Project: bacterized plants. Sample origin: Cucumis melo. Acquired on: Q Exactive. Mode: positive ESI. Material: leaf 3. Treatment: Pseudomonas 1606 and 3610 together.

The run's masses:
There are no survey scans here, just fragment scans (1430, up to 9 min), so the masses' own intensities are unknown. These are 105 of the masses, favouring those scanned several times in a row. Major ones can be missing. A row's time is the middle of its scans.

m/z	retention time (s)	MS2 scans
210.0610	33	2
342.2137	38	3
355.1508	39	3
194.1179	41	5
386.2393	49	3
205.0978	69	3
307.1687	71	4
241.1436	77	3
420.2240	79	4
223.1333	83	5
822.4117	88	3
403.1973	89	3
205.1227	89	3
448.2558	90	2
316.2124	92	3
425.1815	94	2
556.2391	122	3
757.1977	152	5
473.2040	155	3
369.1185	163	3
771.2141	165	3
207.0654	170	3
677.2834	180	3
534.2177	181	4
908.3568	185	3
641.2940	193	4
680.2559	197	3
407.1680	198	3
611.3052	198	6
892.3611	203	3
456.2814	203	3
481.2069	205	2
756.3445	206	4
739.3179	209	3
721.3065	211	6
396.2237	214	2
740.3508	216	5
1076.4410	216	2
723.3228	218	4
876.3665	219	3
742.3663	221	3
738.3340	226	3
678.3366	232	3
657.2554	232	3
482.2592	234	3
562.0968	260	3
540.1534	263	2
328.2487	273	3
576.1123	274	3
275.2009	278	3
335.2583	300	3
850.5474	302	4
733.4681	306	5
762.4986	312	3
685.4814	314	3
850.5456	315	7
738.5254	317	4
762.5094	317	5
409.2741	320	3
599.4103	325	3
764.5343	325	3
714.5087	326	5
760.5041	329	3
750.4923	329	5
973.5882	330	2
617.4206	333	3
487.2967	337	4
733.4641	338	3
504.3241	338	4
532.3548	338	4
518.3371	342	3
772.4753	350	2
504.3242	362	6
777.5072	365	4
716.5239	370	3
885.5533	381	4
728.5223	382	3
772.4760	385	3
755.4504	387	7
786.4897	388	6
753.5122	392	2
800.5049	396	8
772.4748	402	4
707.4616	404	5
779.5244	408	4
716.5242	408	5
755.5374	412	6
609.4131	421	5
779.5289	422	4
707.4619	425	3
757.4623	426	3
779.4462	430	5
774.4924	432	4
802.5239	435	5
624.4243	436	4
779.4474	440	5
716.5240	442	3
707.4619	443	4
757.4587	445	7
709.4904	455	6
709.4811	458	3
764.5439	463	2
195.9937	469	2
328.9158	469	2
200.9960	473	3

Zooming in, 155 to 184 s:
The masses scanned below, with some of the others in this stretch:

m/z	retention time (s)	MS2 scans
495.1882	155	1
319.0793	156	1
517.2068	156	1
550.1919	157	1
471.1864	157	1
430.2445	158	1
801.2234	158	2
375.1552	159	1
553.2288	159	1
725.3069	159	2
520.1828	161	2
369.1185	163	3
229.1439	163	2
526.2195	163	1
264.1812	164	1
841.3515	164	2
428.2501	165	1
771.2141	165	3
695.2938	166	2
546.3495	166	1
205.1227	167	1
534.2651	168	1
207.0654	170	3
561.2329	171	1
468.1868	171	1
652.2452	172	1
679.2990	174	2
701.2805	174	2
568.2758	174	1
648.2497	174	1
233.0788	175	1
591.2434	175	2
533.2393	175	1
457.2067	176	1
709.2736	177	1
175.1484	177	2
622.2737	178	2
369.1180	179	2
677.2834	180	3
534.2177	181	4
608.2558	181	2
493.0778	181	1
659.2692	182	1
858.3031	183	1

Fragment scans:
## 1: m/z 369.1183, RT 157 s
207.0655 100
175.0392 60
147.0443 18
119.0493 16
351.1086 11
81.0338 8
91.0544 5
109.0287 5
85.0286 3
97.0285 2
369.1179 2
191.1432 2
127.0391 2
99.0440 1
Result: The ion is C17H21O9+. (p = 1.00).
Annotated peaks: 81.0338: C5H5O+; 91.0544: C7H7+; 109.0287: C6H5O2+; 119.0493: C8H7O+; 147.0443: C9H7O2+; 175.0392: C10H7O3+; 207.0655: C11H11O4+; 351.1086: C17H19O8+; 369.1179: precursor

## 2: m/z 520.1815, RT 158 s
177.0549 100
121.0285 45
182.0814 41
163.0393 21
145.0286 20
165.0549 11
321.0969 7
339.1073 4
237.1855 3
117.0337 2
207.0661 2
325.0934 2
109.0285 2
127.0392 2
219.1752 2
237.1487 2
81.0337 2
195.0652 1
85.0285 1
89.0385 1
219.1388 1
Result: Likely formula C25H29NO11 ([M+H]+, ion C25H30NO11+). (p = 0.98).
Annotated peaks: 121.0285: C7H5O2+; 145.0286: C9H5O2+; 163.0393: C9H7O3+; 165.0549: C9H9O3+; 177.0549: C10H9O3+; 182.0814: C9H12NO3+; 321.0969: C16H17O7+; 339.1073: C16H19O8+

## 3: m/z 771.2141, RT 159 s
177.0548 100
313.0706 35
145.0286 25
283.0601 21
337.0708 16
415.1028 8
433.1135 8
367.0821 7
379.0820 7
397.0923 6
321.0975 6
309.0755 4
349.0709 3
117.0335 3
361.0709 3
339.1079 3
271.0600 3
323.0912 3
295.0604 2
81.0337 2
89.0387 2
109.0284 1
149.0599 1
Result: The ion is C37H39O18+. (p = 1.00).
Annotated peaks: 145.0286: C9H5O2+; 177.0548: C10H9O3+; 283.0601: C16H11O5+; 313.0706: C17H13O6+; 321.0975: C16H17O7+; 337.0708: C19H13O6+; 367.0821: C20H15O7+; 379.0820: C21H15O7+; 397.0923: C21H17O8+; 415.1028: C21H19O9+; 433.1135: C21H21O10+

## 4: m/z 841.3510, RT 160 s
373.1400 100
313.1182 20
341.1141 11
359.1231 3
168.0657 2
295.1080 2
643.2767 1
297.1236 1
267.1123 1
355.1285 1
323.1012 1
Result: Best ion formula, uncertain: C41H53N4O15+. This scan alone may not settle the call. (p = 0.85).
Annotated peaks: 313.1182: C17H17N2O4+; 341.1141: C18H17N2O5+; 373.1400: C19H21N2O6+

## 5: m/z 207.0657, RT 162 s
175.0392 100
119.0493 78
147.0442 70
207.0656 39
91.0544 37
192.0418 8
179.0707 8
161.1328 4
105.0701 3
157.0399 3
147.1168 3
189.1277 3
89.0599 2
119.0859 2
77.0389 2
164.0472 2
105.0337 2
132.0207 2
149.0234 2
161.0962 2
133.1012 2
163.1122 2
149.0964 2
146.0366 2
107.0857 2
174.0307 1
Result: The ion is C11H11O4+. (p = 1.00). Likely class: Cinnamic acids and derivatives.
Annotated peaks: 91.0544: C7H7+; 119.0493: C8H7O+; 147.0442: C9H7O2+; 175.0392: C10H7O3+; 179.0707: C10H11O3+; 207.0656: precursor

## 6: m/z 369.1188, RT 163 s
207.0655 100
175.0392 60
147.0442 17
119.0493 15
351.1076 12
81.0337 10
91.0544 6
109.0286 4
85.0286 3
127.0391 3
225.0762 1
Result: The ion is C17H21O9+. (p = 1.00).
Annotated peaks: 81.0337: C5H5O+; 91.0544: C7H7+; 109.0286: C6H5O2+; 119.0493: C8H7O+; 147.0442: C9H7O2+; 175.0392: C10H7O3+; 207.0655: C11H11O4+; 351.1076: C17H19O8+

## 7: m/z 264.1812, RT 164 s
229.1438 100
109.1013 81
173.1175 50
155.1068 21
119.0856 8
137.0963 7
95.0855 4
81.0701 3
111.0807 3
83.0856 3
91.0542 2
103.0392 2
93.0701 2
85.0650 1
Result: Tentatively the lipid MG 9:1;O (C12H22O5, [M+NH4]+). (p = 0.57).
Annotated peaks: 95.0855: C7H11+; 109.1013: C8H13+; 119.0856: C9H11+; 137.0963: C9H13O+; 155.1068: C9H15O2+; 173.1175: C9H17O3+; 229.1438: C12H21O4+

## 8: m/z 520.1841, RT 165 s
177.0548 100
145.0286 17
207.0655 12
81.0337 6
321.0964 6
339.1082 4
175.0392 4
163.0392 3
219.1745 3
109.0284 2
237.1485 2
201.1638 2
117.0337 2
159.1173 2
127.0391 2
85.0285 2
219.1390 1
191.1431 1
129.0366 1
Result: The ion is C25H30NO11+. (p = 0.95). Likely class: Cinnamic acids and derivatives. This scan alone may not settle the call.
Annotated peaks: 81.0337: C5H5O+; 145.0286: C9H5O2+; 177.0548: C10H9O3+; 207.0655: C11H11O4+; 321.0964: C16H17O7+; 339.1082: C16H19O8+

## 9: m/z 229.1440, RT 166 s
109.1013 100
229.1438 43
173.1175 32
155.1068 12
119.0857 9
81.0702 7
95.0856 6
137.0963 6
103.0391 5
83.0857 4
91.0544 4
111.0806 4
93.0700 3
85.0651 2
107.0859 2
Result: Appears at about the same time as scan 7, and together they fit one molecule, C12H22O5, as [M+NH4]+ there and [M+H-H2O]+ here. That would make the ion C12H21O4+.
Annotated peaks: 81.0702: C6H9+; 83.0857: C6H11+; 91.0544: C7H7+; 95.0856: C7H11+; 103.0391: C4H7O3+; 109.1013: C8H13+; 111.0806: C7H11O+; 119.0857: C9H11+; 137.0963: C9H13O+; 155.1068: C9H15O2+; 173.1175: C9H17O3+; 229.1438: precursor

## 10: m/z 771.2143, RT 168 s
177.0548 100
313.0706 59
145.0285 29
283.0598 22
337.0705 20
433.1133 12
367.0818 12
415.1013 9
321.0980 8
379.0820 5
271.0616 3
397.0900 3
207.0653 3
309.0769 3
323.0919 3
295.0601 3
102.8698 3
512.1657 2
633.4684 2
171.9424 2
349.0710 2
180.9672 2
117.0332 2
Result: The ion is C37H39O18+. (p = 1.00).
Annotated peaks: 145.0285: C9H5O2+; 177.0548: C10H9O3+; 283.0598: C16H11O5+; 313.0706: C17H13O6+; 321.0980: C16H17O7+; 337.0705: C19H13O6+; 367.0818: C20H15O7+; 379.0820: C21H15O7+; 415.1013: C21H19O9+; 433.1133: C21H21O10+

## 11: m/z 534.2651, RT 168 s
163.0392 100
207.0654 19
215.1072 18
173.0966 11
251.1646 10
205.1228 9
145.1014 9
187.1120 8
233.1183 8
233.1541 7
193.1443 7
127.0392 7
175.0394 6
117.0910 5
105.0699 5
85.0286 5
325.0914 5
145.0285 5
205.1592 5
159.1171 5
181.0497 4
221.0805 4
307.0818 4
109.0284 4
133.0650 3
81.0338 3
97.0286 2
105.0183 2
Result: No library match. Candidate ion formulas, none certain: C35H36NO4+ 0.70. Assuming C35H36NO4+: fragment formulas: 251.1646 C15H23O3+, 233.1541 C15H21O2+, 233.1183 C14H17O3+, 215.1072 C14H15O2+, 207.0654 C11H11O4+, 205.1592 C14H21O+, 205.1228 C13H17O2+, 193.1443 C9H21O4+, 187.1120 C13H15O+, 181.0497 C9H9O4+, 175.0394 C10H7O3+, 173.0966 C12H13O+, 163.0392 C9H7O3+, 159.1171 C12H15+, 145.1014 C11H13+, 145.0285 C9H5O2+, 127.0392 C6H7O3+, 117.0910 C6H13O2+, 105.0699 C8H9+, 85.0286 C4H5O2+.

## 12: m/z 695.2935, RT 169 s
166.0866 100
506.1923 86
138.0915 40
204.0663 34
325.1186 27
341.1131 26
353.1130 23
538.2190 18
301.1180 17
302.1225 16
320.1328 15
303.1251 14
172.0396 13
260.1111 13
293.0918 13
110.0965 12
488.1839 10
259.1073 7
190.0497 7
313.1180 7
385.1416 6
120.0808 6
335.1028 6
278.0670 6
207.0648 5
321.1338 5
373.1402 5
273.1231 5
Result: Likely formula C35H42N4O11 ([M+H]+, ion C35H43N4O11+). (p = 0.90).
Annotated peaks: 110.0965: C7H12N+; 120.0808: C8H10N+; 138.0915: C8H12NO+; 166.0866: C9H12NO2+; 172.0396: C10H6NO2+; 190.0497: C10H8NO3+; 204.0663: C11H10NO3+; 207.0648: C11H11O4+; 259.1073: C14H15N2O3+; 260.1111: C9H16N4O5+•; 273.1231: C15H17N2O3+; 278.0670: C13H12NO6+; 293.0918: C17H13N2O3+; 301.1180: C16H17N2O4+; 303.1251: C18H15N4O+; 313.1180: C17H17N2O4+; 320.1328: C11H20N4O7+•; 325.1186: C18H17N2O4+; 335.1028: C19H15N2O4+; 341.1131: C18H17N2O5+; 353.1130: C19H17N2O5+; 373.1402: C19H21N2O6+; 506.1923: C27H28N3O7+; 538.2190: C28H32N3O8+

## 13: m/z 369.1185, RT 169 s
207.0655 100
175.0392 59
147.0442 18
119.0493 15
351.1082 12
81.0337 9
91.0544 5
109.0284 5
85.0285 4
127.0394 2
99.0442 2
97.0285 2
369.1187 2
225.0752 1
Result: The ion is C17H21O9+. (p = 1.00). Likely class: Cinnamic acids and derivatives.
Annotated peaks: 81.0337: C5H5O+; 91.0544: C7H7+; 109.0284: C6H5O2+; 119.0493: C8H7O+; 147.0442: C9H7O2+; 175.0392: C10H7O3+; 207.0655: C11H11O4+; 351.1082: C17H19O8+; 369.1187: precursor

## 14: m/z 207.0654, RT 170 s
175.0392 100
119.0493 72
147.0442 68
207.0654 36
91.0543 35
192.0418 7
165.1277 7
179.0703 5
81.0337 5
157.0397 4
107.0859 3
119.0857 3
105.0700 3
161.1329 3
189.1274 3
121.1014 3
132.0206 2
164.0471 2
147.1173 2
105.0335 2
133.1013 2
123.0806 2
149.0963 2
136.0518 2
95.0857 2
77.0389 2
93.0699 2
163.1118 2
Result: The ion is C11H11O4+. (p = 1.00).
Annotated peaks: 81.0337: C5H5O+; 91.0543: C7H7+; 119.0493: C8H7O+; 147.0442: C9H7O2+; 175.0392: C10H7O3+; 179.0703: C10H11O3+; 207.0654: precursor

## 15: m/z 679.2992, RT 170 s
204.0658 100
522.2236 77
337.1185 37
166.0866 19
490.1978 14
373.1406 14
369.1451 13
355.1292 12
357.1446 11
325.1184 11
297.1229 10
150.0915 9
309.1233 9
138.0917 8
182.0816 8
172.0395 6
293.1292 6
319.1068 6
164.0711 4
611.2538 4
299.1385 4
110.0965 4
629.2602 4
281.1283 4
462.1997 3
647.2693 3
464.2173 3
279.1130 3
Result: Likely formula C35H42N4O10 ([M+H]+, ion C35H43N4O10+). (p = 0.89).
Annotated peaks: 110.0965: C7H12N+; 138.0917: C8H12NO+; 150.0915: C9H12NO+; 164.0711: C9H10NO2+; 166.0866: C9H12NO2+; 172.0395: C10H6NO2+; 182.0816: C9H12NO3+; 204.0658: C11H10NO3+; 293.1292: C18H17N2O2+; 297.1229: C17H17N2O3+; 299.1385: C17H19N2O3+; 309.1233: C18H17N2O3+; 319.1068: C19H15N2O3+; 325.1184: C18H17N2O4+; 337.1185: C19H17N2O4+; 355.1292: C19H19N2O5+; 357.1446: C19H21N2O5+; 369.1451: C20H21N2O5+; 373.1406: C19H21N2O6+; 490.1978: C27H28N3O6+; 522.2236: C28H32N3O7+
Candidates for C35H42N4O10 [M+H]+, with the chance of each: Hv-NCC-1, COC(=O)C1C(=O)c2c([nH]c(Cc3[nH]c(C=O)c(C)c3CCO)c2C)C1c1[nH]c(CC2NC(=O)C(C(O)CO)=C2C)c(C)c1CCC(=O)O: 0.48; something else: 0.52

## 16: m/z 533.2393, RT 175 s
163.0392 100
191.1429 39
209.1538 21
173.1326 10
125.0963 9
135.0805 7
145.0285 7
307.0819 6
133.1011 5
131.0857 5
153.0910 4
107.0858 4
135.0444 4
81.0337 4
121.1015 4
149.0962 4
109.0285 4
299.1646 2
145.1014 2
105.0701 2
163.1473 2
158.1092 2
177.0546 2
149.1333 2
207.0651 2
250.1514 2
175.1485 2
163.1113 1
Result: Likely formula C28H36O10 ([M+H]+, ion C28H37O10+). (p = 0.76).
Annotated peaks: 125.0963: C8H13O+; 131.0857: C10H11+; 133.1011: C10H13+; 135.0805: C9H11O+; 145.0285: C9H5O2+; 153.0910: C9H13O2+; 163.0392: C9H7O3+; 173.1326: C13H17+; 191.1429: C13H19O+; 209.1538: C13H21O2+; 307.0819: C15H15O7+

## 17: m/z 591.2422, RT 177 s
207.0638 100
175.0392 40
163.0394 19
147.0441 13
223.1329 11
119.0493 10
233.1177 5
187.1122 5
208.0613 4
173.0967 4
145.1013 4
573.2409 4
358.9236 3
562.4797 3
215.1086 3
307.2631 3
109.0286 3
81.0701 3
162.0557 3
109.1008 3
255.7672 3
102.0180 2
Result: Best ion formula, uncertain: C30H39O12+. Another ion of the same compound would help confirm this.

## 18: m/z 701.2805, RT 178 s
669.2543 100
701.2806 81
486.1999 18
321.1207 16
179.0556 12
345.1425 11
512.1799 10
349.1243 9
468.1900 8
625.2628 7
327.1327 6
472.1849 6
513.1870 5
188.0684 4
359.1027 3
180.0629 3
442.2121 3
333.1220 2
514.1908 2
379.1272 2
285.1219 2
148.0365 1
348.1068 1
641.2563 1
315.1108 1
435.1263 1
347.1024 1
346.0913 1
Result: Comes out with scan 15, and together they fit one molecule, C35H42N4O10, as [M+H]+ there and [M+Na]+ here. So this ion is probably C35H42N4NaO10+.
Annotated peaks: 327.1327: C16H20N2NaO4+; 345.1425: C16H22N2NaO5+; 349.1243: C13H21N2O9+; 468.1900: C26H27N3NaO4+; 472.1849: C25H27N3NaO5+; 486.1999: C26H29N3NaO5+; 512.1799: C27H27N3NaO6+; 625.2628: C33H38N4NaO7+; 669.2543: C34H38N4NaO9+; 701.2806: precursor
Candidates for C35H42N4O10 [M+Na]+, with the chance of each: Hv-NCC-1, COC(=O)C1C(=O)c2c([nH]c(Cc3[nH]c(C=O)c(C)c3CCO)c2C)C1c1[nH]c(CC2NC(=O)C(C(O)CO)=C2C)c(C)c1CCC(=O)O: 0.40; something else: 0.60

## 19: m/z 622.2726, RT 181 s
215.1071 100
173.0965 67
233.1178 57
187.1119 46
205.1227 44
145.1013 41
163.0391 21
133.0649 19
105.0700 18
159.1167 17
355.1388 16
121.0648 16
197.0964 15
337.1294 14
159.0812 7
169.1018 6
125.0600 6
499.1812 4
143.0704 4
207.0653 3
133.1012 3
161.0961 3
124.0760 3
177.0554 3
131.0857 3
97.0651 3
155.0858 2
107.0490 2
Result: Best ion formula, uncertain: C27H44NO15+. (p = 0.51).
Annotated peaks: 105.0700: C8H9+; 121.0648: C8H9O+; 125.0600: C7H9O2+; 133.0649: C9H9O+; 145.1013: C11H13+; 159.0812: C11H11O+; 159.1167: C12H15+; 163.0391: C9H7O3+; 169.1018: C13H13+; 173.0965: C12H13O+; 187.1119: C13H15O+; 197.0964: C14H13O+; 205.1227: C13H17O2+; 215.1071: C14H15O2+; 233.1178: C14H17O3+; 337.1294: C17H21O7+; 355.1388: C17H23O8+

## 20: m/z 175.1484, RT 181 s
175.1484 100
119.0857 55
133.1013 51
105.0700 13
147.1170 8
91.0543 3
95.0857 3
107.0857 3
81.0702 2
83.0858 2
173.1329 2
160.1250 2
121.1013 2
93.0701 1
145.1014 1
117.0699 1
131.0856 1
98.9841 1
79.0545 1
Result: The ion is C13H19+. (p = 1.00).
Annotated peaks: 81.0702: C6H9+; 83.0858: C6H11+; 91.0543: C7H7+; 95.0857: C7H11+; 105.0700: C8H9+; 107.0857: C8H11+; 119.0857: C9H11+; 133.1013: C10H13+; 147.1170: C11H15+; 175.1484: precursor

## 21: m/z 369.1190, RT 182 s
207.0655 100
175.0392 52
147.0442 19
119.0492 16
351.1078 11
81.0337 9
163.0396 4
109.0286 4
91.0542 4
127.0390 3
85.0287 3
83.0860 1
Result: The ion is C17H21O9+. (p = 1.00).
Annotated peaks: 81.0337: C5H5O+; 109.0286: C6H5O2+; 119.0492: C8H7O+; 147.0442: C9H7O2+; 163.0396: C9H7O3+; 175.0392: C10H7O3+; 207.0655: C11H11O4+; 351.1078: C17H19O8+

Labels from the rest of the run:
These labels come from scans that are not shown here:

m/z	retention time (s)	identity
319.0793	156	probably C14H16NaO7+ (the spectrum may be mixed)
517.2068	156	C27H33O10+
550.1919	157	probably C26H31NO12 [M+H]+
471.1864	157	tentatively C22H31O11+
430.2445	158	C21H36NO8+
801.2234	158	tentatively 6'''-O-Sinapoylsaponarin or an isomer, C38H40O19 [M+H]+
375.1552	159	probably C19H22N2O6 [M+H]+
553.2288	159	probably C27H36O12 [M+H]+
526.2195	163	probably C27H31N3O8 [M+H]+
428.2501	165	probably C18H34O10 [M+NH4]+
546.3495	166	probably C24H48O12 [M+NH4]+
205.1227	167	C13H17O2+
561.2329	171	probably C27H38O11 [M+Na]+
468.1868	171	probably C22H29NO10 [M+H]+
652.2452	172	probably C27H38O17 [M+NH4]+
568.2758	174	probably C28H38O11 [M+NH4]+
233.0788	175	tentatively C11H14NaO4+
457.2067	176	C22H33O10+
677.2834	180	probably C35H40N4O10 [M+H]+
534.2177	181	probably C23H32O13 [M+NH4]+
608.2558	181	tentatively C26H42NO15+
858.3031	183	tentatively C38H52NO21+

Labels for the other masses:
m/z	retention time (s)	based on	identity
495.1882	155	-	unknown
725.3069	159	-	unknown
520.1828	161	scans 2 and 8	probably C25H29NO11 [M+H]+
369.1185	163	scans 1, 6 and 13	C17H21O9+
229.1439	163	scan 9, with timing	probably [M+H-H2O]+ of the molecule that gives 264.1812 (tentatively MG 9:1;O)
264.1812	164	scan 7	tentatively MG 9:1;O, C12H22O5 [M+NH4]+
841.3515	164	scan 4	tentatively C41H53N4O15+
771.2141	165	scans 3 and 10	C37H39O18+
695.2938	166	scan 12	probably C35H42N4O11 [M+H]+
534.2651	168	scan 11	unknown
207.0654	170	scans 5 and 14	C11H11O4+
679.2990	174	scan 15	probably C35H42N4O10 [M+H]+
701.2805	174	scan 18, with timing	probably [M+Na]+ of the molecule that gives 679.2990 (C35H42N4O10)
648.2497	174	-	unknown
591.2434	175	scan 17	tentatively C30H39O12+
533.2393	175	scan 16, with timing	probably [M+H-H2O]+ of the molecule that gives 568.2758 (C28H38O11)
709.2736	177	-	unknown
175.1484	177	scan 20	C13H19+
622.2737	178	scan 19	tentatively C27H44NO15+
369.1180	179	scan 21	C17H21O9+
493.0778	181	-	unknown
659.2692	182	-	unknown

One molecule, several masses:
- At 164 s, 2 masses probably come from one molecule, tentatively MG 9:1;O (C12H22O5): 264.1812 [M+NH4]+ and 229.1439 [M+H-H2O]+.
- At 174 s, 2 masses probably come from one molecule, C35H42N4O10: 679.2990 [M+H]+ and 701.2805 [M+Na]+.
- At 174 s, 2 masses probably come from one molecule, C28H38O11: 568.2758 [M+NH4]+ and 533.2393 [M+H-H2O]+.